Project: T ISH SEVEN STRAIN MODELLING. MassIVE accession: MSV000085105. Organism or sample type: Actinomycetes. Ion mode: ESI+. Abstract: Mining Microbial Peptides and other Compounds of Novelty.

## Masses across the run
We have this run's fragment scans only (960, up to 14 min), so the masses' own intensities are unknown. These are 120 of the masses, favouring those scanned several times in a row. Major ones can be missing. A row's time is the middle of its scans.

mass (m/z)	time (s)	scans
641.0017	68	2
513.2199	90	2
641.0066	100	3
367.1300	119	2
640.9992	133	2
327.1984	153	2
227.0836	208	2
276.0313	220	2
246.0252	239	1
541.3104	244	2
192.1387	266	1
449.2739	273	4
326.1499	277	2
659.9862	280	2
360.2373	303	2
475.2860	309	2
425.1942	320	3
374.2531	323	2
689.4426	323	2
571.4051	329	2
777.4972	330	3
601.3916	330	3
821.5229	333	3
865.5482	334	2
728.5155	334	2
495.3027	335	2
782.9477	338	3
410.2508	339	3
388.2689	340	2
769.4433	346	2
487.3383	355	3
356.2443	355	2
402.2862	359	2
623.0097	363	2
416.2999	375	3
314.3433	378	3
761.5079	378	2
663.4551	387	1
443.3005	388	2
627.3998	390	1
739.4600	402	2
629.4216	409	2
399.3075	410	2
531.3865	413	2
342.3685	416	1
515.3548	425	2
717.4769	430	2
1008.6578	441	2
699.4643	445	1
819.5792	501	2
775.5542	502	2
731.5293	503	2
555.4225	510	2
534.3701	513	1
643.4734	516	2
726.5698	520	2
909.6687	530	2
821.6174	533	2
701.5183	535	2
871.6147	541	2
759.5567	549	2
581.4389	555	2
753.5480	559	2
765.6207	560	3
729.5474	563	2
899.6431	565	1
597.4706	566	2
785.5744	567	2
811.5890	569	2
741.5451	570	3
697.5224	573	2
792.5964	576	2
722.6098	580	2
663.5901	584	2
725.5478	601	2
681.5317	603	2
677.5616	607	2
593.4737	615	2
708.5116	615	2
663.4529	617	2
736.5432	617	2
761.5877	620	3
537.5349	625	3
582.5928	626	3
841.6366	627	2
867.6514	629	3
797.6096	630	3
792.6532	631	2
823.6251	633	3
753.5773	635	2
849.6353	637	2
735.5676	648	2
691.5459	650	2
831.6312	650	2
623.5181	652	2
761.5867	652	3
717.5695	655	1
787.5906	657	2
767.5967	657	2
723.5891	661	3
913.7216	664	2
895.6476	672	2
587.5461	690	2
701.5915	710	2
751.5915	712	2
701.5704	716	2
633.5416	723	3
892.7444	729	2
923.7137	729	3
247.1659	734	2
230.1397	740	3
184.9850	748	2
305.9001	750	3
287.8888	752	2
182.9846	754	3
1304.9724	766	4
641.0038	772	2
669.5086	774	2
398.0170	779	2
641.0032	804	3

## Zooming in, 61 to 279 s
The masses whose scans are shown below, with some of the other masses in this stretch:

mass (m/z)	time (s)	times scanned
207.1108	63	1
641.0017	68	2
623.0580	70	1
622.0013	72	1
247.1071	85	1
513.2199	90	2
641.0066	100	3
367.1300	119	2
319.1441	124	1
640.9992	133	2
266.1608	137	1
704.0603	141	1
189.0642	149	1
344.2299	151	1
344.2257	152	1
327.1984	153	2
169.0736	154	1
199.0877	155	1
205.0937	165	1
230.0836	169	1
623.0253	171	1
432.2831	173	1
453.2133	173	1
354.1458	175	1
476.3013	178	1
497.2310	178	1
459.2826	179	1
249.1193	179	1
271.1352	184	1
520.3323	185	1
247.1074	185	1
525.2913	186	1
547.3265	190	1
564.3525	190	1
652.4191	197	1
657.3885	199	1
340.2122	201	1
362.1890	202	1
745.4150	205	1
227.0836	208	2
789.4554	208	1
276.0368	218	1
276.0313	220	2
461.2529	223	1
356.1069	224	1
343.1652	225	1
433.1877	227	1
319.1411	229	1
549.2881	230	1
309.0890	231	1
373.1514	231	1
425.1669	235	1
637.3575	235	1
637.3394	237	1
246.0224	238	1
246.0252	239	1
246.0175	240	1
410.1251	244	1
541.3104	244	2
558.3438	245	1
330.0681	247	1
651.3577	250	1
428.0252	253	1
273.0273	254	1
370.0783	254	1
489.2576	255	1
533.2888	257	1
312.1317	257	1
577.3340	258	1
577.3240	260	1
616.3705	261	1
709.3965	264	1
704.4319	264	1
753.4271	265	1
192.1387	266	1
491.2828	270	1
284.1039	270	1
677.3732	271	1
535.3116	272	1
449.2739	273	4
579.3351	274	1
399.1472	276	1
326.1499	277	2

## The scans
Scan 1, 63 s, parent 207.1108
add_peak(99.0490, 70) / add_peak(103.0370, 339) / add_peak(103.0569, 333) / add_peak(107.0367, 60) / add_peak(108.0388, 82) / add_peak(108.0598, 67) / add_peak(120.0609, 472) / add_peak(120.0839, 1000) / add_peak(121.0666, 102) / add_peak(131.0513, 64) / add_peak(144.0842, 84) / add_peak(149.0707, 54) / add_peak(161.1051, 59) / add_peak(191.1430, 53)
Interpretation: Composition C11H15N2O2+; not identified further. This scan alone may not settle the call. Some main peaks are unassigned, so the spectrum may be mixed.

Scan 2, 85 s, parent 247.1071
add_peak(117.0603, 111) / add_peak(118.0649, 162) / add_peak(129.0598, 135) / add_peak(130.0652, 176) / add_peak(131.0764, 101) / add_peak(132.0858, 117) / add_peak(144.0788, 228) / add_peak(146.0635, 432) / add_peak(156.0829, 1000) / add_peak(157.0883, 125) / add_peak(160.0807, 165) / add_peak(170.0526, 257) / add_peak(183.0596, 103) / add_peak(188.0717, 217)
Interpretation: Losses from the precursor: C5H7NO3 to 118.0649. C13H15N2O3+; most likely C13H14N2O3 as [M+H]+. No structure assigned. Some main peaks are unassigned, so the spectrum may be mixed.

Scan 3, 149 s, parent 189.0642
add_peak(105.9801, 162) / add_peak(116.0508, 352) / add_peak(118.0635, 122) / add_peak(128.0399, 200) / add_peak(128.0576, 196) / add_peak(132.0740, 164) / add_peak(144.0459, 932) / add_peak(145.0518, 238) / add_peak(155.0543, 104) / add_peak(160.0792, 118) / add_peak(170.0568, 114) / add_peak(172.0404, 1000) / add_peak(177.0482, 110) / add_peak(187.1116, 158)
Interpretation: Composition C10H9N2O2+; not identified further. This scan alone may not settle the call. Some main peaks are unassigned, so the spectrum may be mixed.

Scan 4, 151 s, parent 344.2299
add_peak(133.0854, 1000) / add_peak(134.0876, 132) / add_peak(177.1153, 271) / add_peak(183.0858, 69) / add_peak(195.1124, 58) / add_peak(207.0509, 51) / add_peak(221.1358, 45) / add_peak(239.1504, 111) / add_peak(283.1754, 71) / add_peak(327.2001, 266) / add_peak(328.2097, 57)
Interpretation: Composition C14H34NO8+; not identified further. (p = 1.00) Likely class: Organooxygen compounds.

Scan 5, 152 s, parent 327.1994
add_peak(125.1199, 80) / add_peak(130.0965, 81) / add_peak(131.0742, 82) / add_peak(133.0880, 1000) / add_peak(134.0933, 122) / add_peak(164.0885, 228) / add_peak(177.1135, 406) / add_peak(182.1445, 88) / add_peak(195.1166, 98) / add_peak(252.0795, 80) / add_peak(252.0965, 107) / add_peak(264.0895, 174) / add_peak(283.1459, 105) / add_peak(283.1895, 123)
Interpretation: Tentative composition C14H31O8+. This scan alone may not settle the call. Some main peaks are unassigned, so the spectrum may be mixed.

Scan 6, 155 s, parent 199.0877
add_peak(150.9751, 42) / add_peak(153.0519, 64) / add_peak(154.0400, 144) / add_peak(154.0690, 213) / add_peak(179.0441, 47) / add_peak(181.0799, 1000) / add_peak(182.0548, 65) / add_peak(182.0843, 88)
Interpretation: Composition C12H11N2O+; not identified further. This scan alone may not settle the call.

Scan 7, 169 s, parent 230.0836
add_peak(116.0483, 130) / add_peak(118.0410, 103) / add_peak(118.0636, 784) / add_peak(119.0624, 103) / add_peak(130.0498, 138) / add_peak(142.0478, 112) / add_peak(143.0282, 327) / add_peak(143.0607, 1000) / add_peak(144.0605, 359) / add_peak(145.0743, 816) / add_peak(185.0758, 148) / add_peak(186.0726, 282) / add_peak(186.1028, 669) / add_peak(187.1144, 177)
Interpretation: By mass alone: 130.0498 C5H8NO3+. No confident formula. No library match.

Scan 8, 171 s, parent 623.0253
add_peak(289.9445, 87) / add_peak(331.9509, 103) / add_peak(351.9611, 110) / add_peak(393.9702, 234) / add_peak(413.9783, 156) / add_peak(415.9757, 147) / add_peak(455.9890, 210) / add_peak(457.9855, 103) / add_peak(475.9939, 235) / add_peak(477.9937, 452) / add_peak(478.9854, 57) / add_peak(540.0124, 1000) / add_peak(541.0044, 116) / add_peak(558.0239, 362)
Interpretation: Reads as inorganic or metal-containing ion. This scan alone may not settle the call. (p = 0.71)

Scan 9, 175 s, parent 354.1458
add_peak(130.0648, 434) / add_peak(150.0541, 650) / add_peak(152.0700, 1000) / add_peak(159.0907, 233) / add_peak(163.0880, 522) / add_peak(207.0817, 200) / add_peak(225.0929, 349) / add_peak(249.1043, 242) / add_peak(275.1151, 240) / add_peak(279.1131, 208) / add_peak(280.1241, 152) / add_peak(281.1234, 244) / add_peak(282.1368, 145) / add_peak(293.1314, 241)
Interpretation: Losses from the precursor: C2H5NO2 to 279.1131. By mass alone: 130.0648 C9H8N+. No confident formula. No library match.

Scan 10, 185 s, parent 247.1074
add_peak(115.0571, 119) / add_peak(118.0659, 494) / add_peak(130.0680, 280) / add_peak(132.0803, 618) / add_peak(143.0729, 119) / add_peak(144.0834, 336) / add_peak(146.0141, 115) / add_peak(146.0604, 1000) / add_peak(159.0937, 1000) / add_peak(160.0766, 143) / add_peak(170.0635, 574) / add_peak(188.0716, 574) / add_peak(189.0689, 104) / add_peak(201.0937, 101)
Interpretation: Losses from the precursor: C5H7NO3 to 118.0659. [M+CH3CN+H]+ of C11H11NO3; best candidate, uncertain: Indolelactic acid, O=C(O)C(O)Cc1c[nH]c2ccccc12. Another ion of the same compound would help confirm this. (p = 0.53)

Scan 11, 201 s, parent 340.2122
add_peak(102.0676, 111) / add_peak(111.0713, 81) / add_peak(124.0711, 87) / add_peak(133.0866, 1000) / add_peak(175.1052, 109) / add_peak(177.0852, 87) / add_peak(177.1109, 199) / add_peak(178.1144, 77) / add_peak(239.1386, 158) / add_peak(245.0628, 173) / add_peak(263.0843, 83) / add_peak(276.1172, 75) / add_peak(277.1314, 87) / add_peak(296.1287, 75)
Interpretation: Tentative composition C18H30NO5+. (p = 0.66)

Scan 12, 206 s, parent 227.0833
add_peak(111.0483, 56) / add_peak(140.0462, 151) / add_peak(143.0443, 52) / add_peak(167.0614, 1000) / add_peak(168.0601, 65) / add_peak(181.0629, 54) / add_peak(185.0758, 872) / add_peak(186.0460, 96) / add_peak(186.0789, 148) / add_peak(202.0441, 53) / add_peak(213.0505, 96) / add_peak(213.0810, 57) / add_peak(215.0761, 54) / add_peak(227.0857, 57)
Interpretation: Losses from the precursor: C2H4O2 to 167.0614. Composition C13H11N2O2+; not identified further. This scan alone may not settle the call.

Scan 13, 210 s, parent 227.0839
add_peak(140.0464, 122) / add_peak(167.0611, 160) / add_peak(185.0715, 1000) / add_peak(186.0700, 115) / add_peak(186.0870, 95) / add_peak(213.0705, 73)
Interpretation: Formula candidates: C11H16O3P+, score 0.24. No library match.

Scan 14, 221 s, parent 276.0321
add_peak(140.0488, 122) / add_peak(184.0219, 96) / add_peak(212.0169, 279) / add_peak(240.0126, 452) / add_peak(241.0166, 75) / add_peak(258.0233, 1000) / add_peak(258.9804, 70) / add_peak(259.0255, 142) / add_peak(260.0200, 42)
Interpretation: Losses from the precursor: CH2O2 + H2O to 212.0169. Formula candidates: C13H10NO4S+, score 0.87. If right, neutral C13H9NO4S, [M+H]+. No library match.

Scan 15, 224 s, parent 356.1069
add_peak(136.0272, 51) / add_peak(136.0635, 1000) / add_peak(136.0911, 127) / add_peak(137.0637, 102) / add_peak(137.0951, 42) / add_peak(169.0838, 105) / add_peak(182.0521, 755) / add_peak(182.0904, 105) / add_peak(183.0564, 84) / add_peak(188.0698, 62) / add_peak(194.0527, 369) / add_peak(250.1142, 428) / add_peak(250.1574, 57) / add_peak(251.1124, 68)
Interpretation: Formula candidates: C15H19FN3O4S+, score 0.55. If right, neutral C15H18FN3O4S, [M+H]+. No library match.

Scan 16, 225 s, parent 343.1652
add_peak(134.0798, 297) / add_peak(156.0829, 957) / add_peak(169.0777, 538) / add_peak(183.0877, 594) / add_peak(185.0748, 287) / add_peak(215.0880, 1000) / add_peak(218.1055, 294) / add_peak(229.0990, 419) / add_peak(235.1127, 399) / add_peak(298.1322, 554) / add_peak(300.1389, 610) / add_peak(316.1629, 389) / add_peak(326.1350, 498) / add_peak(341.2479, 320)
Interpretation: By mass alone: 134.0798 C5H12NO3+. No confident formula. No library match.

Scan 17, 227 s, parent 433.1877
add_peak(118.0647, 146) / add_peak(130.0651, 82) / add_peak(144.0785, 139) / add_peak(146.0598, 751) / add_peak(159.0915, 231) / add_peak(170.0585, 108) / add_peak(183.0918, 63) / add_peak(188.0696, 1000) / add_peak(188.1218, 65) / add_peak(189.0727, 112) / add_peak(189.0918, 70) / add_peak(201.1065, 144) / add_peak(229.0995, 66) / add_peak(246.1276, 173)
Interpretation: By mass alone: 130.0651 C9H8N+, 118.0647 C8H8N+. No confident formula. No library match.

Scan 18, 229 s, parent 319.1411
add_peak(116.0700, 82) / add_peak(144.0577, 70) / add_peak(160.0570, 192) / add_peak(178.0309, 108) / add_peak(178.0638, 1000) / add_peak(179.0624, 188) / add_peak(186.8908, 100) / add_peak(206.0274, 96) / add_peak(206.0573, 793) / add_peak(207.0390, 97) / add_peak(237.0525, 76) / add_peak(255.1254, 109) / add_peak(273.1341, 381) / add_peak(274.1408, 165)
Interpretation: Losses from the precursor: CH2O2 to 273.1341, CH2O2 + H2O to 255.1254. By mass alone: 116.0700 C5H10NO2+. No confident formula. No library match.

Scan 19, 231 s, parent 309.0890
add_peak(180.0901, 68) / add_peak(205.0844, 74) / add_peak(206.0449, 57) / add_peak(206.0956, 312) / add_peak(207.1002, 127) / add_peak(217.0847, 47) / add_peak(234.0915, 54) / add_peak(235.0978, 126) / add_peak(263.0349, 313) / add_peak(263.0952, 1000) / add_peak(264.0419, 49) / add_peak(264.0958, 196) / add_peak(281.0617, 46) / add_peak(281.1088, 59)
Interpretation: Tentative composition C17H13N2O4+. This scan alone may not settle the call.

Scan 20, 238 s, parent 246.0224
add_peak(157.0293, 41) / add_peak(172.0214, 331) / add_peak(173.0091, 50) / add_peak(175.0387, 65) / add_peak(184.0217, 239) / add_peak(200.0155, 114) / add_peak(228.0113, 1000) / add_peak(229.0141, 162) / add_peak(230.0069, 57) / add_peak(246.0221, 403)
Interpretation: C12H8NO3S+; most likely C12H7NO3S as [M+H]+. No structure assigned. (p = 0.98)

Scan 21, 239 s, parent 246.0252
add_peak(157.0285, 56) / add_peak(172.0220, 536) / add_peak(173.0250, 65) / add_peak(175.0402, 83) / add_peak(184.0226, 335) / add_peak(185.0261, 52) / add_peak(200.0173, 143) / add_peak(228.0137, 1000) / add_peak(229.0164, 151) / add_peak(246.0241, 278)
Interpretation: Losses from the precursor: H2O to 228.0137. Formula candidates: C8H8NO8+, score 0.87. If right, neutral C8H7NO8, [M+H]+. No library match.

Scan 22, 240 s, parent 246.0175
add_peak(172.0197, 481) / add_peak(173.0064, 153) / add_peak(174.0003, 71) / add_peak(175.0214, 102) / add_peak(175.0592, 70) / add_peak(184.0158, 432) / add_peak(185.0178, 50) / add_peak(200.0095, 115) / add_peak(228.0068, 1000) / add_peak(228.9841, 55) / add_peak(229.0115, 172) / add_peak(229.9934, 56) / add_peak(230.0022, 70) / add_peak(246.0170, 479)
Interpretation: Losses from the precursor: H2O to 228.0068. Formula candidates: C7H8N3O5S+, score 0.84. If right, neutral C7H7N3O5S, [M+H]+. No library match.

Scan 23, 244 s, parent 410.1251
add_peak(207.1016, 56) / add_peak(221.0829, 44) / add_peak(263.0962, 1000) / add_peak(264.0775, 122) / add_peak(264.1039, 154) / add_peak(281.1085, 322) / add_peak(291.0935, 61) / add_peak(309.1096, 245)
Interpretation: Formula candidates: C19H24NO7S+, score 0.25. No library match.

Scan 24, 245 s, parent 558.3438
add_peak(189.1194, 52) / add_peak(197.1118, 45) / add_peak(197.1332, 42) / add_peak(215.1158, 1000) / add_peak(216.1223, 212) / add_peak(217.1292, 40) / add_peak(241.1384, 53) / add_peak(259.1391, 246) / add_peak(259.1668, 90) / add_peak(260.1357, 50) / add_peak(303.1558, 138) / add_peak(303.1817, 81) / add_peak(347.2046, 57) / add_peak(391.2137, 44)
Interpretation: Tentative composition C25H52NO12+. This scan alone may not settle the call. (p = 0.69)

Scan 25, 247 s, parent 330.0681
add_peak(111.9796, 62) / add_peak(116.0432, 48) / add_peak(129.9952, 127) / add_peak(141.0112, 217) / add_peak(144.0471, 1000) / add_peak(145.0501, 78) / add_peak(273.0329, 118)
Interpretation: Formula candidates: C13H11F3N3O4+, score 0.18. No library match.

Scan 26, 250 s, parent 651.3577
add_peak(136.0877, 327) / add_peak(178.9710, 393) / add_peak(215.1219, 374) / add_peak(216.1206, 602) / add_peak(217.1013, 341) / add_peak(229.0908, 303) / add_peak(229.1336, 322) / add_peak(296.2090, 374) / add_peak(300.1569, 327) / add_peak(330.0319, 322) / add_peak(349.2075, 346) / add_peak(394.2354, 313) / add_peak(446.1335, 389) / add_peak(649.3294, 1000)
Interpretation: Tentative composition C29H56NaO14+. Another ion of the same compound would help confirm this.

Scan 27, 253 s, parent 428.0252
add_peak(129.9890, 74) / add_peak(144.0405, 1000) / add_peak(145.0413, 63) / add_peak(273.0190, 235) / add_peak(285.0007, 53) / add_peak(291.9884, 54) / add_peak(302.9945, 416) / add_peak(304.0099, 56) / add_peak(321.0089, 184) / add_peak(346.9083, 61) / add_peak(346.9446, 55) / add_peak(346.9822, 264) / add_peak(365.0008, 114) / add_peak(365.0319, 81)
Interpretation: Formula candidates: C11H16N3O11P2+, score 0.13. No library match.

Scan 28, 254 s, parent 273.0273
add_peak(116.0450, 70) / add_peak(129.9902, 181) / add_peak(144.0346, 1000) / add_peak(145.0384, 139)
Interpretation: Formula candidates: C10H10ClN2O5+, score 0.10. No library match.

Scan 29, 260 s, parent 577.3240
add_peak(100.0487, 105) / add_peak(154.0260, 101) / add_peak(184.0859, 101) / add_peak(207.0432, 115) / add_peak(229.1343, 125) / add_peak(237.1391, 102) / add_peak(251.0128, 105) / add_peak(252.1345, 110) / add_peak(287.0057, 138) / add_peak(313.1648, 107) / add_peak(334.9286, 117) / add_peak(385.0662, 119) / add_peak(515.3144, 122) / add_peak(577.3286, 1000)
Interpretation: Tentative composition C26H50NaO12+. Another ion of the same compound would help confirm this.

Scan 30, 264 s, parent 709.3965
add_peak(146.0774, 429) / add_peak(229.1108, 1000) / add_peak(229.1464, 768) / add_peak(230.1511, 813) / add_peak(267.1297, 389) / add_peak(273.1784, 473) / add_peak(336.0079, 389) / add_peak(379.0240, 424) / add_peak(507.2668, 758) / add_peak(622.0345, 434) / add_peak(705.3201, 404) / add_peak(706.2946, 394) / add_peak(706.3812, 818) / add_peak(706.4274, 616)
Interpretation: Tentative composition C32H62NaO15+. Another ion of the same compound would help confirm this.

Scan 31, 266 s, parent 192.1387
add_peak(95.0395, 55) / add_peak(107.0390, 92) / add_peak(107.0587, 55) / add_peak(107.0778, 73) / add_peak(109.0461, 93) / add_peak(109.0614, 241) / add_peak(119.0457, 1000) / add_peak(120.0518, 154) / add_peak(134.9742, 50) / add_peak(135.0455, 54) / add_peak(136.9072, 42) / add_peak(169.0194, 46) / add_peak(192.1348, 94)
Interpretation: Composition C12H18NO+; not identified further. This scan alone may not settle the call. Some main peaks are unassigned, so the spectrum may be mixed.

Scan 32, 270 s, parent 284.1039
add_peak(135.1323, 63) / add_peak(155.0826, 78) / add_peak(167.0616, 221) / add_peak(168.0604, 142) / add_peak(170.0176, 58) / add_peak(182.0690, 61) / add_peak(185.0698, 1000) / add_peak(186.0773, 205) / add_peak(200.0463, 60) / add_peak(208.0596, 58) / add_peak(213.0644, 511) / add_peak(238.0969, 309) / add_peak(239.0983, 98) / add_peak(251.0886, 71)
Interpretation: Losses from the precursor: CH2O2 to 238.0969. C15H14N3O3+; most likely C15H13N3O3 as [M+H]+. No structure assigned. (p = 0.71)

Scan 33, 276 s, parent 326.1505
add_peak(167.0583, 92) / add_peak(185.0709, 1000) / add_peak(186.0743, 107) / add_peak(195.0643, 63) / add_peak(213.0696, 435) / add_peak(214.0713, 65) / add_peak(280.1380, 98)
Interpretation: [M+H]+ of C18H19N3O3; a weak lead is CC(C)CC(NC(=O)c1cc2c(cn1)[nH]c1ccccc12)C(=O)O or something close to it. (p = 0.51).
Structure candidates for C18H19N3O3 [M+H]+, most likely first:
  CC(C)CC(NC(=O)c1cc2c(cn1)[nH]c1ccccc12)C(=O)O, p=0.31
  CCC(C)C(NC(=O)c1cc2c(cn1)[nH]c1ccccc12)C(=O)O, p=0.07
  none of these, p=0.62

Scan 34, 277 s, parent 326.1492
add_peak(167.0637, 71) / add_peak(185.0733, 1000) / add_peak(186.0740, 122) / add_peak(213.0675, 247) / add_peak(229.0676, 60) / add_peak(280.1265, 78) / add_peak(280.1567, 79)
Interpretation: C18H20N3O3+; most likely C18H19N3O3 as [M+H]+. No structure assigned. Some main peaks are unassigned, so the spectrum may be mixed.

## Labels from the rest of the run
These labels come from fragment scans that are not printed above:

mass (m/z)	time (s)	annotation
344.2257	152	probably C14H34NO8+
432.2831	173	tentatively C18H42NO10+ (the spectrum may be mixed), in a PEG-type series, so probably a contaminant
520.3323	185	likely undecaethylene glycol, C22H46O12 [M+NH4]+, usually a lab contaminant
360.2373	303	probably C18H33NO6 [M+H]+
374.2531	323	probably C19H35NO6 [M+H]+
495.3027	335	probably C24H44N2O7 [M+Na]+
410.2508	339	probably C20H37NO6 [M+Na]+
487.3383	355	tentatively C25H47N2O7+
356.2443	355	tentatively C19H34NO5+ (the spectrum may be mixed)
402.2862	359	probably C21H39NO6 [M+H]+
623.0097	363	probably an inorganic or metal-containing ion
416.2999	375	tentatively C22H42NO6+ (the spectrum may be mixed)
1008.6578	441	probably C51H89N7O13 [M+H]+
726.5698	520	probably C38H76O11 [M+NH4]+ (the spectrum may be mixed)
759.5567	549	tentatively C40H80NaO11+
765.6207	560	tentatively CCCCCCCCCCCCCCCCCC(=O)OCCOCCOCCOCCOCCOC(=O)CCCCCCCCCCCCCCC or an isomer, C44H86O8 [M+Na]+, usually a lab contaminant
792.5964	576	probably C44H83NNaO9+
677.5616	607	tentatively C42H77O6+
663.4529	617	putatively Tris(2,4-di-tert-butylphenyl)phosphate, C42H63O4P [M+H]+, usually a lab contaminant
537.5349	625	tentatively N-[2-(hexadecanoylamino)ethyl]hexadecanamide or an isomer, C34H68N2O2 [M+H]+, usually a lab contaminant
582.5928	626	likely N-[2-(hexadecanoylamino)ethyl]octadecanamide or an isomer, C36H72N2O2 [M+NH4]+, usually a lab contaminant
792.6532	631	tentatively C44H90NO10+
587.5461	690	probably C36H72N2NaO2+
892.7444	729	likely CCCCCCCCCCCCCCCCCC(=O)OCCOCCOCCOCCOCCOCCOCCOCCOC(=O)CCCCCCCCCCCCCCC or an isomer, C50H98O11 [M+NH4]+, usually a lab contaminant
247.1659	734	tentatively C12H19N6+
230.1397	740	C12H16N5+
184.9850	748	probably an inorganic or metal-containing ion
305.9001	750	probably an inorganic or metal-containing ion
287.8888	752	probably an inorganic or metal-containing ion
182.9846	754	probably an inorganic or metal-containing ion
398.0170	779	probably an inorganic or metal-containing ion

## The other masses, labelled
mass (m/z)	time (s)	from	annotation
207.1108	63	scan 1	probably C11H15N2O2+ (the spectrum may be mixed)
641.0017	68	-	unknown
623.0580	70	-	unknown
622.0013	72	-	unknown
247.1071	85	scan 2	probably C13H14N2O3 [M+H]+ (the spectrum may be mixed)
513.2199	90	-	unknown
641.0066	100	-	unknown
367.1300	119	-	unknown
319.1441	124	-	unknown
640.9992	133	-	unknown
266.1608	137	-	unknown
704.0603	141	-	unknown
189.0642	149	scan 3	probably C10H9N2O2+ (the spectrum may be mixed)
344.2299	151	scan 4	C14H34NO8+
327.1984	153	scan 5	tentatively C14H31O8+ (the spectrum may be mixed)
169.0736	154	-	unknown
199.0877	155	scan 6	probably C12H11N2O+
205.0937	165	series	likely a PEG-type polymer or detergent, in a series with steps of C2H4O
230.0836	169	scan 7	unknown
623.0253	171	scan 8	probably an inorganic or metal-containing ion
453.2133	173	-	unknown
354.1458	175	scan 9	unknown
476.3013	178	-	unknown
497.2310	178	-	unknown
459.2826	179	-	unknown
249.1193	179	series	likely a PEG-type polymer or detergent, in a series with steps of C2H4O
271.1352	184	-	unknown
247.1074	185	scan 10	tentatively Indolelactic acid, C11H11NO3 [M+CH3CN+H]+
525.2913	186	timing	probably [M+Na]+ of the molecule that gives 520.3323 (likely undecaethylene glycol), usually a lab contaminant
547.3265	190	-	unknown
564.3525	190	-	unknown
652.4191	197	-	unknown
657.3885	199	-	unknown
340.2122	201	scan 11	tentatively C18H30NO5+
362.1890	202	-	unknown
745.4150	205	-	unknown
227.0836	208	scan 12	probably C13H11N2O2+
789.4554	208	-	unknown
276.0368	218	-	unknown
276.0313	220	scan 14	unknown
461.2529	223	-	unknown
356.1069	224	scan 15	unknown
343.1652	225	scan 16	unknown
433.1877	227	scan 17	unknown
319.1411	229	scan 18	unknown
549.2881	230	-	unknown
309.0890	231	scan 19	tentatively C17H13N2O4+
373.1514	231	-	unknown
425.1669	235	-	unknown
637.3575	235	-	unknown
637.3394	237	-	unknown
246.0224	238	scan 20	probably C12H7NO3S [M+H]+
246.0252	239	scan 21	unknown
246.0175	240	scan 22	unknown
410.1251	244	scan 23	unknown
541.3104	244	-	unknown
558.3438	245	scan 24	tentatively C25H52NO12+
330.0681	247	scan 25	unknown
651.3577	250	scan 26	tentatively C29H56NaO14+
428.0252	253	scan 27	unknown
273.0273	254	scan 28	unknown
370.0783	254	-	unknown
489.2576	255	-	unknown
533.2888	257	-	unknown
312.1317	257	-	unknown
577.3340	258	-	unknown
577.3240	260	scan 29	tentatively C26H50NaO12+
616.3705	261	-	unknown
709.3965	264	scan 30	tentatively C32H62NaO15+
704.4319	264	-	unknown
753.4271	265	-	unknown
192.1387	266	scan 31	probably C12H18NO+ (the spectrum may be mixed)
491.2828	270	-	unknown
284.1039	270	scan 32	probably C15H13N3O3 [M+H]+
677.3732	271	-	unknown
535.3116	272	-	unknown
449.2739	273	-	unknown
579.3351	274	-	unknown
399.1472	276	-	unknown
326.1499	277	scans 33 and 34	tentatively CC(C)CC(NC(=O)c1cc2c(cn1)[nH]c1ccccc12)C(=O)O or an isomer, C18H19N3O3 [M+H]+
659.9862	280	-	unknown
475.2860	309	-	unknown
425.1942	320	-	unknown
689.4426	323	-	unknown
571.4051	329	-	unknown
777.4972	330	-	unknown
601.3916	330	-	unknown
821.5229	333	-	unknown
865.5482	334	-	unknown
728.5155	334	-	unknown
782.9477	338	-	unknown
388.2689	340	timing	probably [M+H]+ of the molecule that gives 410.2508 (C20H37NO6)
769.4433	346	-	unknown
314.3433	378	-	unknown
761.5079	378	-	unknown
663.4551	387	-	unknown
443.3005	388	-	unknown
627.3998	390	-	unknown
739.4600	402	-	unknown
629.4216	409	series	likely a PEG-type polymer or detergent, in a series with steps of C2H4O
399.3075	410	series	likely a PEG-type polymer or detergent, in a series with steps of C2H4O
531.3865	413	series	likely a PEG-type polymer or detergent, in a series with steps of C2H4O
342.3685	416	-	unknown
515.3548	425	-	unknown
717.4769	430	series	likely a PEG-type polymer or detergent, in a series with steps of C2H4O
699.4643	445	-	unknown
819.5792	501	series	likely a PEG-type polymer or detergent, in a series with steps of C2H4O
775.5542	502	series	likely a PEG-type polymer or detergent, in a series with steps of C2H4O
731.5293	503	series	likely a PEG-type polymer or detergent, in a series with steps of C2H4O
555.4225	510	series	likely a PEG-type polymer or detergent, in a series with steps of C2H4O
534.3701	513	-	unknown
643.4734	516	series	likely a PEG-type polymer or detergent, in a series with steps of C2H4O
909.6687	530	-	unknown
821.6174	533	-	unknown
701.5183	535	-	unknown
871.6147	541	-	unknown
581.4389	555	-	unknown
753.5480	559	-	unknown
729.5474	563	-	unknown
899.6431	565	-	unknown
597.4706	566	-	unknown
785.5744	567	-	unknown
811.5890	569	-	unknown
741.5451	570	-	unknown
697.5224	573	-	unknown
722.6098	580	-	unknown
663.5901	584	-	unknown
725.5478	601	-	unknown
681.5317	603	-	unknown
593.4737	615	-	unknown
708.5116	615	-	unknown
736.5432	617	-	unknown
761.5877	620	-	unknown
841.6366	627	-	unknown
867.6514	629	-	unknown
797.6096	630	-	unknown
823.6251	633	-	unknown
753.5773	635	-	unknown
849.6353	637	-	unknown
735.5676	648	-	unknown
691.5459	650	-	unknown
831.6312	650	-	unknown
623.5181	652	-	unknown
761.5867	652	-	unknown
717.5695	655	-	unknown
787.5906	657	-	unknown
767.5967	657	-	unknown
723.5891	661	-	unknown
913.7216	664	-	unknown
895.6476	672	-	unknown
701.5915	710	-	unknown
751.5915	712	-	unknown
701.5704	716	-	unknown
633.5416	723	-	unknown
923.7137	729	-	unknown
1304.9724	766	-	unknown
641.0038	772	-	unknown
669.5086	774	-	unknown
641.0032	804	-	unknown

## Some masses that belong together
- At 185 s, 2 masses probably come from one molecule, likely undecaethylene glycol (C22H46O12), usually a lab contaminant: 520.3323 [M+NH4]+ and 525.2913 [M+Na]+.
- At 339 s, 2 masses probably come from one molecule, C20H37NO6: 410.2508 [M+Na]+ and 388.2689 [M+H]+.